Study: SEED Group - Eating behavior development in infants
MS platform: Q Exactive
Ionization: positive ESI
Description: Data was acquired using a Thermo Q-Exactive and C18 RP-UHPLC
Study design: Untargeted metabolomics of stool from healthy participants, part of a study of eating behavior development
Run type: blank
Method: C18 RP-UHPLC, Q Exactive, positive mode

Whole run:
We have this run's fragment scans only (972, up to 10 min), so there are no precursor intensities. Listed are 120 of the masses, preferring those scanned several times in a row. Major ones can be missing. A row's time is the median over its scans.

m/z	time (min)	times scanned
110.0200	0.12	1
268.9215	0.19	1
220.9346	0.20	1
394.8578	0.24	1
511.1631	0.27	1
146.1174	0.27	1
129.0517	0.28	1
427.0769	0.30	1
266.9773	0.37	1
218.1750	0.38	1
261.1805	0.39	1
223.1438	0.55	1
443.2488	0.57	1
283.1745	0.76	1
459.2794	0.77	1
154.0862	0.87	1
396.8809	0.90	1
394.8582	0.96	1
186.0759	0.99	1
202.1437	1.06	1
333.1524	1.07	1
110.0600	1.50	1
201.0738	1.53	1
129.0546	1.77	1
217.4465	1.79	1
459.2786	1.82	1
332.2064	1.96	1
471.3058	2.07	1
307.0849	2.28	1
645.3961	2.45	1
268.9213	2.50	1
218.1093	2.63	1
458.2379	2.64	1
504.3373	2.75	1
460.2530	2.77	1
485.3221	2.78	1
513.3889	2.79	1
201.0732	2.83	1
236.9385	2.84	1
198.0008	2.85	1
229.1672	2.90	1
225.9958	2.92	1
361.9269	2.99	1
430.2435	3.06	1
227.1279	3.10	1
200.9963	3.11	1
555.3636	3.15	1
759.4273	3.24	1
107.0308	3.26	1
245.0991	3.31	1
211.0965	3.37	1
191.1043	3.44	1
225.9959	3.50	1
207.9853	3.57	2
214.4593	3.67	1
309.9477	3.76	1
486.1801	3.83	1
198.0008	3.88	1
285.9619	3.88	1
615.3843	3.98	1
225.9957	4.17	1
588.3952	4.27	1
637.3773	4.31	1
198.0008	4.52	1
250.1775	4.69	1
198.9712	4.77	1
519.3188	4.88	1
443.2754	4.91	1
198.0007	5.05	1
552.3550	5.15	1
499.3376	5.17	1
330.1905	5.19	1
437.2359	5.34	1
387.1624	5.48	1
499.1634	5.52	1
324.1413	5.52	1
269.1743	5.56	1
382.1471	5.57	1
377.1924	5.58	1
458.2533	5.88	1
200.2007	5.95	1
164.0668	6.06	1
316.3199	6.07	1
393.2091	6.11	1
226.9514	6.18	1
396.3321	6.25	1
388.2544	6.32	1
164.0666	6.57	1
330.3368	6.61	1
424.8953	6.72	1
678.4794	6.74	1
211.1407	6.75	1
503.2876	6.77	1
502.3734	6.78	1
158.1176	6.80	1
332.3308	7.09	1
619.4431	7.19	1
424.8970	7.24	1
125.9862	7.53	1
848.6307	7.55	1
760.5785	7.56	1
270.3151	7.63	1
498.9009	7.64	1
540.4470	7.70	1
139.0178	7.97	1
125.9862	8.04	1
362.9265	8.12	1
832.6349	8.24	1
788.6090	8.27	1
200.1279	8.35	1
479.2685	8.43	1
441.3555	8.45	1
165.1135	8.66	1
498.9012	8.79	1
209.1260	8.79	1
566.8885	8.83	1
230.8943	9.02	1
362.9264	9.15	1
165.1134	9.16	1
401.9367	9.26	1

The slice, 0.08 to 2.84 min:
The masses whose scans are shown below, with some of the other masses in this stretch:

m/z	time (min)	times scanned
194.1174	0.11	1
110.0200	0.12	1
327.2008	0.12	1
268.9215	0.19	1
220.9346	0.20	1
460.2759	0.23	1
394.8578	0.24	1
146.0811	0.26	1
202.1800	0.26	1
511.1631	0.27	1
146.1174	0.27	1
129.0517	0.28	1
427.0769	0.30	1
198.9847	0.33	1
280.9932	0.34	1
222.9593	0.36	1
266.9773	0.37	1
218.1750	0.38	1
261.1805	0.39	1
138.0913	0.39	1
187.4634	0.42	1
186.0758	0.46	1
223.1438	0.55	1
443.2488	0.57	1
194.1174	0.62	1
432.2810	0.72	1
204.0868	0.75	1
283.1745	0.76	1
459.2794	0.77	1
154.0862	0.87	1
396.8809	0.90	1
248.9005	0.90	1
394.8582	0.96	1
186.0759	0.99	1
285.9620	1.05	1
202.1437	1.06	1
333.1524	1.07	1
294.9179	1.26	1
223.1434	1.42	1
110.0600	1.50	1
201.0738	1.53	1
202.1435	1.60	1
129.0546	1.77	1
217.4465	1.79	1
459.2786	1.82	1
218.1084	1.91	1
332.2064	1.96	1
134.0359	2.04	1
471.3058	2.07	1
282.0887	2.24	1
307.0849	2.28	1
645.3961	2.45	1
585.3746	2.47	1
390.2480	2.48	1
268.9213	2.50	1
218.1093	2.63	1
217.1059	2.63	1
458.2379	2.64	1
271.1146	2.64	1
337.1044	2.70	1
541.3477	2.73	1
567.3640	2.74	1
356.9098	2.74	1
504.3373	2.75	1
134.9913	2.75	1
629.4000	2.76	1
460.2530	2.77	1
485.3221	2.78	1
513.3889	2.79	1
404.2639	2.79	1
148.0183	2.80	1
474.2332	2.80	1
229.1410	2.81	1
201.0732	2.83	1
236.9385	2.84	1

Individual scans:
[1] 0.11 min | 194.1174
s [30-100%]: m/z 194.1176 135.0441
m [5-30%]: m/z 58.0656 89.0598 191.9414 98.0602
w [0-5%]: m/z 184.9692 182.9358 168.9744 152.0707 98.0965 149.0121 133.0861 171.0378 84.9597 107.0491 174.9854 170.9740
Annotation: Ion formula C11H16NO2+; adduct and structure open.
Assigned peaks:
  58.0656 C3H8N+
  98.0602 C5H8NO+
  98.0965 C6H12N+
  107.0491 C7H7O+
  135.0441 C8H7O2+
  152.0707 C8H10NO2+
  194.1176 precursor
Structure candidates for C11H16NO2 [M]+, most likely first:
  (4-carboxyphenyl)methyl-trimethylazanium, C[N+](C)(C)Cc1ccc(C(=O)O)cc1 (28%)
  something else (72%)

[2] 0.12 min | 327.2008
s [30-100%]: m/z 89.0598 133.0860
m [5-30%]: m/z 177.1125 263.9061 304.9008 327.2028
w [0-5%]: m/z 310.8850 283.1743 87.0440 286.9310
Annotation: Best structure, with high confidence: heptaethylene glycol, OCCOCCOCCOCCOCCOCCOCCO (C14H30O8, [M+H]+). Class: Organooxygen compounds.
Assigned peaks:
  89.0598 C4H9O2+ (piece *CCOCCO)
  133.0860 C6H13O3+ (piece *CCOCCOCCO)
  177.1125 C8H17O4+ (piece *CCOCCOCCOCCO)
  327.2028 precursor
Structure candidates for C14H30O8 [M+H]+, most likely first:
  heptaethylene glycol, OCCOCCOCCOCCOCCOCCOCCO (97%)
  something else (3%)

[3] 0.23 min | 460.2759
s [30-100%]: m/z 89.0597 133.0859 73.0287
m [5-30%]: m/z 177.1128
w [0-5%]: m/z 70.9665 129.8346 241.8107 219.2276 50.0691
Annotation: Ion C19H42NO11+, likely [M+NH4]+ of C19H38O11; structure open. Class: Carboxylic acids and derivatives.
Assigned peaks:
  73.0287 C3H5O2+
  89.0597 C4H9O2+
  133.0859 C6H13O3+
  177.1128 C8H17O4+
Structure candidates for C19H38O11 [M+NH4]+, most likely first:
  O=COCCOCCOCCOCCOCCOCCOCCOCCOCCO (in silico) (21%)
  something else (79%)

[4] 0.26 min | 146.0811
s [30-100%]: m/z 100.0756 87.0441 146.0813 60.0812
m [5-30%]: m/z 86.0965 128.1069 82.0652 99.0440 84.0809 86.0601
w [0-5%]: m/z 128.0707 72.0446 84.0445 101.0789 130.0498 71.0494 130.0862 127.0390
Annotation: Ion C6H12NO3+, likely [M+H]+ of C6H11NO3; structure open. Class: Carboxylic acids and derivatives.
Assigned peaks:
  60.0812 C3H10N+
  72.0446 C3H6NO+
  82.0652 C5H8N+
  84.0445 C4H6NO+
  84.0809 C5H10N+
  86.0601 C4H8NO+
  87.0441 C4H7O2+
  99.0440 C5H7O2+
  100.0756 C5H10NO+
  128.0707 C6H10NO2+
  146.0813 precursor
Structure candidates for C6H11NO3 [M+H]+, most likely first:
  CN1CC(O)CC1C(=O)O (11%)
  O=C(O)C1CCC(O)CN1 (3%)
  something else (86%)

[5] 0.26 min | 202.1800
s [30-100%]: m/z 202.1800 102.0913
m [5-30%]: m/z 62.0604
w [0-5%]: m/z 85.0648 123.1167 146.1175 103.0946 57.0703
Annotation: C11H23NO2, seen as [M+H]+. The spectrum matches 4-Hydroxy-1-(2-hydroxyethyl)-2,2,6,6-tetramethylpiperidine, CC1(C)CC(O)CC(C)(C)N1CCO (MSI level 2).
Assigned peaks:
  62.0604 C2H8NO+
  85.0648 C5H9O+
  102.0913 C5H12NO+
  123.1167 C9H15+
  146.1175 C7H16NO2+
  202.1800 precursor

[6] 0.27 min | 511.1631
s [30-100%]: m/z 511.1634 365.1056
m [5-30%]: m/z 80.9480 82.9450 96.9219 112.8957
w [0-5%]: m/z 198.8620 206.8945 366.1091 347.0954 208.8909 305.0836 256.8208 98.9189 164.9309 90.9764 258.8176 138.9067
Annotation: Ion C18H32NaO15+, likely [M+Na]+ of C18H32O15; structure open. Class: Organooxygen compounds.
Assigned peaks:
  305.0836 C10H18NaO9+
  347.0954 C12H20NaO10+
  365.1056 C12H22NaO11+
  511.1634 precursor
Structure candidates for C18H32O15 [M+Na]+, most likely first:
  CC1OC(OC2C(O)C(CO)OC(O)C2OC2OC(CO)C(O)C(O)C2O)C(O)C(O)C1O (9%)
  Glycan 3-Fucosyllactose, CC1OC(OC2C(O)C(O)OC(CO)C2OC2OC(CO)C(O)C(O)C2O)C(O)C(O)C1O (5%)
  something else (86%)

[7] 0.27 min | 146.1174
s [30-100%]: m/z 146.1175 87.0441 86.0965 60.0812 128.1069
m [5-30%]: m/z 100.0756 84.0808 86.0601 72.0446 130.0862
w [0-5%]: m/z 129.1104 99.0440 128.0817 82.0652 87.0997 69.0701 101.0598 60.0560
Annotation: Ion formula C7H16NO2+; adduct and structure open.
Assigned peaks:
  60.0812 C3H10N+
  69.0701 C5H9+
  72.0446 C3H6NO+
  82.0652 C5H8N+
  84.0808 C5H10N+
  86.0601 C4H8NO+
  86.0965 C5H12N+
  87.0441 C4H7O2+
  100.0756 C5H10NO+
  128.1069 C7H14NO+
  130.0862 C6H12NO2+
  146.1175 precursor

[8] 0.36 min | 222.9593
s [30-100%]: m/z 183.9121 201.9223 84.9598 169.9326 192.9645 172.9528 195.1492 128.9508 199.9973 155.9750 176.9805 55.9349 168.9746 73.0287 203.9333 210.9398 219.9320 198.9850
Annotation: Reads as inorganic or metal-containing ion.

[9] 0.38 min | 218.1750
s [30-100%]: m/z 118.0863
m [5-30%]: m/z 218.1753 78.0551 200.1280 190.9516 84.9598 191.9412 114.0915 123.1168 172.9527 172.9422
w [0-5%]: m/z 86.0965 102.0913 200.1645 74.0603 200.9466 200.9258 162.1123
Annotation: Ion C11H24NO3+, likely [M+H]+ of C11H23NO3; structure open.
Assigned peaks:
  78.0551 C2H8NO2+
  86.0965 C5H12N+
  102.0913 C5H12NO+
  114.0915 C6H12NO+
  118.0863 C5H12NO2+
  123.1168 C9H15+
  200.1645 C11H22NO2+
  218.1753 precursor

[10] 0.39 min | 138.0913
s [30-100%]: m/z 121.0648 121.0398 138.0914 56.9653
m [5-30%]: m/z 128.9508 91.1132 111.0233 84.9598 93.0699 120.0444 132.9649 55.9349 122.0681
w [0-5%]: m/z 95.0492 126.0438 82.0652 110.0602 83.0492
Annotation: Ion formula C8H12NO+; adduct and structure open.
Assigned peaks:
  82.0652 C5H8N+
  93.0699 C7H9+
  95.0492 C6H7O+
  121.0648 C8H9O+
  138.0914 precursor

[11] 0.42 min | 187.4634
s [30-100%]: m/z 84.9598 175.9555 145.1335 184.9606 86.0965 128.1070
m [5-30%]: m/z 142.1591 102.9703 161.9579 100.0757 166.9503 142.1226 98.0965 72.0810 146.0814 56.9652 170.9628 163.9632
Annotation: No formula scored well. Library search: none.

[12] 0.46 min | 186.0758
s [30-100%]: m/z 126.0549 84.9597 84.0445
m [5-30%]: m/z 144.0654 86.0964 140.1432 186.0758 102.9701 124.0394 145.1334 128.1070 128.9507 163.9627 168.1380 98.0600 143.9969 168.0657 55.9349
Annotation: Ion formula C8H12NO4+; adduct and structure open.
Assigned peaks:
  84.0445 C4H6NO+
  86.0964 C5H12N+
  98.0600 C5H8NO+
  124.0394 C6H6NO2+
  126.0549 C6H8NO2+
  144.0654 C6H10NO3+
  168.0657 C8H10NO3+
  186.0758 precursor
Structure candidates for C8H13NO5 [M+H-H2O]+, most likely first:
  CC(=O)NC1C2OCC(O2)C(O)C1O (17%)
  something else (83%)

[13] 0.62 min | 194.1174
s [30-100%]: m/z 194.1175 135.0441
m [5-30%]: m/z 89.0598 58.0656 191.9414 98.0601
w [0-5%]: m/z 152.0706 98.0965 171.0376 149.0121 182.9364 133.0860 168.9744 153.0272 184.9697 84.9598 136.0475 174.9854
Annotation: Ion formula C11H16NO2+; adduct and structure open.
Assigned peaks:
  58.0656 C3H8N+
  98.0601 C5H8NO+
  98.0965 C6H12N+
  135.0441 C8H7O2+
  152.0706 C8H10NO2+
  194.1175 precursor
Structure candidates for C11H16NO2 [M]+, most likely first:
  (4-carboxyphenyl)methyl-trimethylazanium, C[N+](C)(C)Cc1ccc(C(=O)O)cc1 (27%)
  something else (73%)

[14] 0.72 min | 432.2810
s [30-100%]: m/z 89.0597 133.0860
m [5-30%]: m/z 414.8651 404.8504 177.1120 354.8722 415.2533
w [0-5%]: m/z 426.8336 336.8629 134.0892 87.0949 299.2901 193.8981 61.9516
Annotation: Ion formula C18H42NO10+; adduct and structure open. Another ion of the same compound would help confirm this.
Assigned peaks:
  89.0597 C4H9O2+
  133.0860 C6H13O3+
  177.1120 C8H17O4+
  415.2533 C18H39O10+

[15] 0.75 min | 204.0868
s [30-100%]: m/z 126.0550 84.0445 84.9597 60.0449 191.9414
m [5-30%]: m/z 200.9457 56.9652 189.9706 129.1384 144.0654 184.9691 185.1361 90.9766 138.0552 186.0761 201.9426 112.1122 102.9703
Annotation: Ion formula C8H14NO5+; adduct and structure open.
Assigned peaks:
  60.0449 C2H6NO+
  84.0445 C4H6NO+
  126.0550 C6H8NO2+
  138.0552 C7H8NO2+
  144.0654 C6H10NO3+
  186.0761 C8H12NO4+

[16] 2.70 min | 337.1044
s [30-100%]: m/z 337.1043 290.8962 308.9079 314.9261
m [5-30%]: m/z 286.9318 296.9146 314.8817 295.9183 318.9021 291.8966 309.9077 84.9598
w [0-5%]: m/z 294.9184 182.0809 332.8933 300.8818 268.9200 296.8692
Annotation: Ion formula C18H18NaO5+; adduct and structure open. Another ion of the same compound would help confirm this. Much of the strong signal is not assigned to this ion.

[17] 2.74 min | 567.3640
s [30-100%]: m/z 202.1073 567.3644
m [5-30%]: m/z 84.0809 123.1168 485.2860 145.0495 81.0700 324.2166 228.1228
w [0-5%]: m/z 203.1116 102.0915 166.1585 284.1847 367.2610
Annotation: Ion C30H51N2O8+, likely [M+H]+ of C30H50N2O8; structure open.
Assigned peaks:
  81.0700 C6H9+
  84.0809 C5H10N+
  102.0915 C5H12NO+
  123.1168 C9H15+
  145.0495 C6H9O4+
  202.1073 C9H16NO4+
  228.1228 C11H18NO4+
  324.2166 C18H30NO4+
  485.2860 C24H41N2O8+
  567.3644 precursor

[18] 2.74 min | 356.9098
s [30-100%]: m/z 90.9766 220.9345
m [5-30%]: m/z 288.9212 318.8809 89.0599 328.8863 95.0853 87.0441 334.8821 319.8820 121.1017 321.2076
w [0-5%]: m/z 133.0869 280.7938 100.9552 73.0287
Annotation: By mass alone: 121.1017 C9H13+, 95.0853 C7H11+, 89.0599 C4H9O2+, 87.0441 C4H7O2+. No formula scored well. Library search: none.

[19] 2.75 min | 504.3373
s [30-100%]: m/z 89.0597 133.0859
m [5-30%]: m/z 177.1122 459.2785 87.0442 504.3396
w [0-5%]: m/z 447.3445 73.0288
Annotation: Tentatively CCOCCOCCOCCOCCOCCOCCOCCOCCOCCOCCO (C22H46O11, [M+NH4]+). Class: Organooxygen compounds.
Assigned peaks:
  87.0442 C4H7O2+
  89.0597 C4H9O2+
  133.0859 C6H13O3+
  177.1122 C8H17O4+
  459.2785 C20H43O11+
  504.3396 precursor
Structure candidates for C22H46O11 [M+NH4]+, most likely first:
  CCOCCOCCOCCOCCOCCOCCOCCOCCOCCOCCO (64%)
  OCCOCCOCCOCCOCCCCOCCOCCOCCOCCOCCO (3%)
  something else (33%)

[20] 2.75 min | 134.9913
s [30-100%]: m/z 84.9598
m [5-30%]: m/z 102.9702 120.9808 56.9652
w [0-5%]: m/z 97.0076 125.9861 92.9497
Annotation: Reads as inorganic or metal-containing ion.

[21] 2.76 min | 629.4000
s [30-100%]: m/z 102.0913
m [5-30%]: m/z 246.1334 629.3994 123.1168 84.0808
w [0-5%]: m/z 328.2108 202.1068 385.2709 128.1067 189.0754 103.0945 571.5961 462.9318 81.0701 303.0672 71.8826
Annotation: Ion formula probably C32H57N2O10+.
Assigned peaks:
  84.0808 C5H10N+
  102.0913 C5H12NO+
  123.1168 C9H15+
  128.1067 C7H14NO+
  202.1068 C9H16NO4+
  246.1334 C11H20NO5+
  328.2108 C17H30NO5+
  385.2709 C20H37N2O5+
  629.3994 precursor
Structure candidates for C32H56N2O10 [M+H]+, most likely first:
  CC1(C)CC(OC(=O)CCC(=O)OCCOC(=O)CCC(=O)OC2CC(C)(C)N(CCO)C(C)(C)C2)CC(C)(C)N1CCO (in silico) (14%)
  something else (86%)

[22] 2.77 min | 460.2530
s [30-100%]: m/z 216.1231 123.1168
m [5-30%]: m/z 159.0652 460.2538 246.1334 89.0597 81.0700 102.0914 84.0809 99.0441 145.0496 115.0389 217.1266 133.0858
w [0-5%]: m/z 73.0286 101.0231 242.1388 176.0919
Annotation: Ion formula probably C22H38NO9+.
Assigned peaks:
  73.0286 C3H5O2+
  81.0700 C6H9+
  84.0809 C5H10N+
  89.0597 C4H9O2+
  99.0441 C5H7O2+
  101.0231 C4H5O3+
  102.0914 C5H12NO+
  115.0389 C5H7O3+
  123.1168 C9H15+
  133.0858 C6H13O3+
  145.0496 C6H9O4+
  159.0652 C7H11O4+
  216.1231 C10H18NO4+
  246.1334 C11H20NO5+
  460.2538 precursor

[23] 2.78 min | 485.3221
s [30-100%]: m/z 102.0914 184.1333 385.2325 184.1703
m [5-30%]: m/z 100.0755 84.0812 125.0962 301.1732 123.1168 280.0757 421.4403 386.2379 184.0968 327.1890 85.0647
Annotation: Ion C25H45N2O7+, likely [M+H]+ of C25H44N2O7; structure open.
Assigned peaks:
  84.0812 C5H10N+
  85.0647 C5H9O+
  100.0755 C5H10NO+
  102.0914 C5H12NO+
  123.1168 C9H15+
  125.0962 C8H13O+
  184.0968 C9H14NO3+
  184.1333 C10H18NO2+
  184.1703 C11H22NO+
  385.2325 C19H33N2O6+

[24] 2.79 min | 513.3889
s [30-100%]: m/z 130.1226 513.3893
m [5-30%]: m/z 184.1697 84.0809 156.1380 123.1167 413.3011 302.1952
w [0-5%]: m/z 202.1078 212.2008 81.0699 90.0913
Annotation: Tentatively CCCON1C(C)(C)CC(OC(=O)CCC(=O)OC2CC(C)(C)N(OCCC)C(C)(C)C2)CC1(C)C or a related isomer (C28H52N2O6, [M+H]+).
Assigned peaks:
  84.0809 C5H10N+
  123.1167 C9H15+
  130.1226 C7H16NO+
  156.1380 C9H18NO+
  184.1697 C11H22NO+
  202.1078 C9H16NO4+
  302.1952 C15H28NO5+
  413.3011 C22H41N2O5+
  513.3893 precursor

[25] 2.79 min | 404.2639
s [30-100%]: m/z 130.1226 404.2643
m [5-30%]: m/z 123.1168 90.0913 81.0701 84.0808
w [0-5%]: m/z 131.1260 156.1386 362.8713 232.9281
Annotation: Ion formula probably C20H38NO7+.
Assigned peaks:
  81.0701 C6H9+
  84.0808 C5H10N+
  90.0913 C4H12NO+
  123.1168 C9H15+
  130.1226 C7H16NO+
  156.1386 C9H18NO+
  404.2643 precursor

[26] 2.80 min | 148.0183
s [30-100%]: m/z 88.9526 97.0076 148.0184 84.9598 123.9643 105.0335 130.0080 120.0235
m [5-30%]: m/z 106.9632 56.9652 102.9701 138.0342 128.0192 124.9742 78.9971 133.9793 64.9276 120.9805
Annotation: Mass differences fit H2O to 130.0080, CO to 120.0235. No formula scored well. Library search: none.

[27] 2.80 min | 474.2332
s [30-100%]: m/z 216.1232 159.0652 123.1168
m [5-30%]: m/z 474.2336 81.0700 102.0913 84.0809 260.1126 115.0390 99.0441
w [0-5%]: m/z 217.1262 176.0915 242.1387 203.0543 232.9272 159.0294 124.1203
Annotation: Ion formula probably C22H36NO10+.
Assigned peaks:
  81.0700 C6H9+
  84.0809 C5H10N+
  99.0441 C5H7O2+
  102.0913 C5H12NO+
  115.0390 C5H7O3+
  123.1168 C9H15+
  159.0652 C7H11O4+
  176.0915 C7H14NO4+
  216.1232 C10H18NO4+
  260.1126 C11H18NO6+
  474.2336 precursor

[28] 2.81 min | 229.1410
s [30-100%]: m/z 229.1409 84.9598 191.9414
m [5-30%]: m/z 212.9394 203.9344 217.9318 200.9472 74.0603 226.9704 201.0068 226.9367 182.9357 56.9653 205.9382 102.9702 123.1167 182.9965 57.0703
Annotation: By mass alone: 57.0703 C4H9+. No formula scored well. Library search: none.

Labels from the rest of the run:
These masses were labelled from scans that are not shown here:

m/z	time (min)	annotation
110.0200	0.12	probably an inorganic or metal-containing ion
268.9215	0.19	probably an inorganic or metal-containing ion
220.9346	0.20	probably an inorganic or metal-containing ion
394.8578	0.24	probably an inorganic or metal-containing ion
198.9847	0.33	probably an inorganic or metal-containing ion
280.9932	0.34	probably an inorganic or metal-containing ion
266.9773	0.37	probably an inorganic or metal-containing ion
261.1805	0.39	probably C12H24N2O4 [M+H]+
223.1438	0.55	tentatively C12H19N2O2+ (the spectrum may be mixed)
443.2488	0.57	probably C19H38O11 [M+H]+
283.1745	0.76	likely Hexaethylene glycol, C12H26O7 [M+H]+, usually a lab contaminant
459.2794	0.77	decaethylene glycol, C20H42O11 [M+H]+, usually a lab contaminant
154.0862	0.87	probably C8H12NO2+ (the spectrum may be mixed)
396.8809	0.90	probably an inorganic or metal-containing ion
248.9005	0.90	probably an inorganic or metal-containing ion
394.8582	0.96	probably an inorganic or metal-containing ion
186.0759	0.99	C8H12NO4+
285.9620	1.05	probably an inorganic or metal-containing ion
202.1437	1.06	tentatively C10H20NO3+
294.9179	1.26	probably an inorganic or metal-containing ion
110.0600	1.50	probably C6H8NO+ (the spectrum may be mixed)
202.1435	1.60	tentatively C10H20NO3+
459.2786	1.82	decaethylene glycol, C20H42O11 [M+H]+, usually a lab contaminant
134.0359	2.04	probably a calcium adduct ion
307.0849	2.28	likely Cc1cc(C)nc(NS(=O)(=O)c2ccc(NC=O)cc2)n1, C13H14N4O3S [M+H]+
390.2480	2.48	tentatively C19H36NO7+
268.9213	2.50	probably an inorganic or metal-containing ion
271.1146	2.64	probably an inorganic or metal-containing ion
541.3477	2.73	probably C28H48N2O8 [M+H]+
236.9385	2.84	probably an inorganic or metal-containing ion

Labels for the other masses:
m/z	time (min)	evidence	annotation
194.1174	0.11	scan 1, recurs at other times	C11H16NO2+ (perhaps background, or a peak's tail)
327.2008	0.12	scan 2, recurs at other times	heptaethylene glycol, C14H30O8 [M+H]+, usually a lab contaminant (perhaps background, or a peak's tail)
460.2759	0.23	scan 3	probably C19H38O11 [M+NH4]+
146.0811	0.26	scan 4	probably C6H11NO3 [M+H]+
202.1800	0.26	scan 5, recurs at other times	putatively 4-Hydroxy-1-(2-hydroxyethyl)-2,2,6,6-tetramethylpiperidine, C11H23NO2 [M+H]+, usually a lab contaminant (perhaps background, or a peak's tail)
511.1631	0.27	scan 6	probably C18H32O15 [M+Na]+
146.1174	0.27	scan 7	C7H16NO2+
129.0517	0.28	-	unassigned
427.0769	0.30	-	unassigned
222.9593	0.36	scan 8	probably an inorganic or metal-containing ion
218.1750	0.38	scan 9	probably C11H23NO3 [M+H]+
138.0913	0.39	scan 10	C8H12NO+
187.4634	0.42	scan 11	unassigned
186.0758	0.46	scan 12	C8H12NO4+
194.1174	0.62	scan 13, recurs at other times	C11H16NO2+ (perhaps background, or a peak's tail)
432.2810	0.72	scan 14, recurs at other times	probably C18H42NO10+ (perhaps background, or a peak's tail)
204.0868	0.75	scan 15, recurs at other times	C8H14NO5+ (perhaps background, or a peak's tail)
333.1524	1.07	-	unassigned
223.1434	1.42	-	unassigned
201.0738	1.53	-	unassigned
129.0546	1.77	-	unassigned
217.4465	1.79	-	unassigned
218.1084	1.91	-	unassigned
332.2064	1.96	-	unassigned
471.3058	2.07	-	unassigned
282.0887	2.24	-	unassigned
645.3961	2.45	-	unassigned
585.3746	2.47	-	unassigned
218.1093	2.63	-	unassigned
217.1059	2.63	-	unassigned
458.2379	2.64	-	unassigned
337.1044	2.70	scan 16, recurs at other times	probably C18H18NaO5+ (the spectrum may be mixed) (perhaps background, or a peak's tail)
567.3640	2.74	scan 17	probably C30H50N2O8 [M+H]+
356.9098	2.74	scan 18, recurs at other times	unassigned (perhaps background, or a peak's tail)
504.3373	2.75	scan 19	tentatively CCOCCOCCOCCOCCOCCOCCOCCOCCOCCOCCO, C22H46O11 [M+NH4]+, usually a lab contaminant
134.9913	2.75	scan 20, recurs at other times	probably an inorganic or metal-containing ion (perhaps background, or a peak's tail)
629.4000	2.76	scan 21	tentatively C32H57N2O10+
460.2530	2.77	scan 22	tentatively C22H38NO9+
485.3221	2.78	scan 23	probably C25H44N2O7 [M+H]+
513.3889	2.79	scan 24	tentatively CCCON1C(C)(C)CC(OC(=O)CCC(=O)OC2CC(C)(C)N(OCCC)C(C)(C)C2)CC1(C)C or an isomer, C28H52N2O6 [M+H]+, usually a lab contaminant
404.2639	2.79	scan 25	tentatively C20H38NO7+
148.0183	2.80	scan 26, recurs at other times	unassigned (perhaps background, or a peak's tail)
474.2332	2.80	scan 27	tentatively C22H36NO10+
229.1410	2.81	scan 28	unassigned
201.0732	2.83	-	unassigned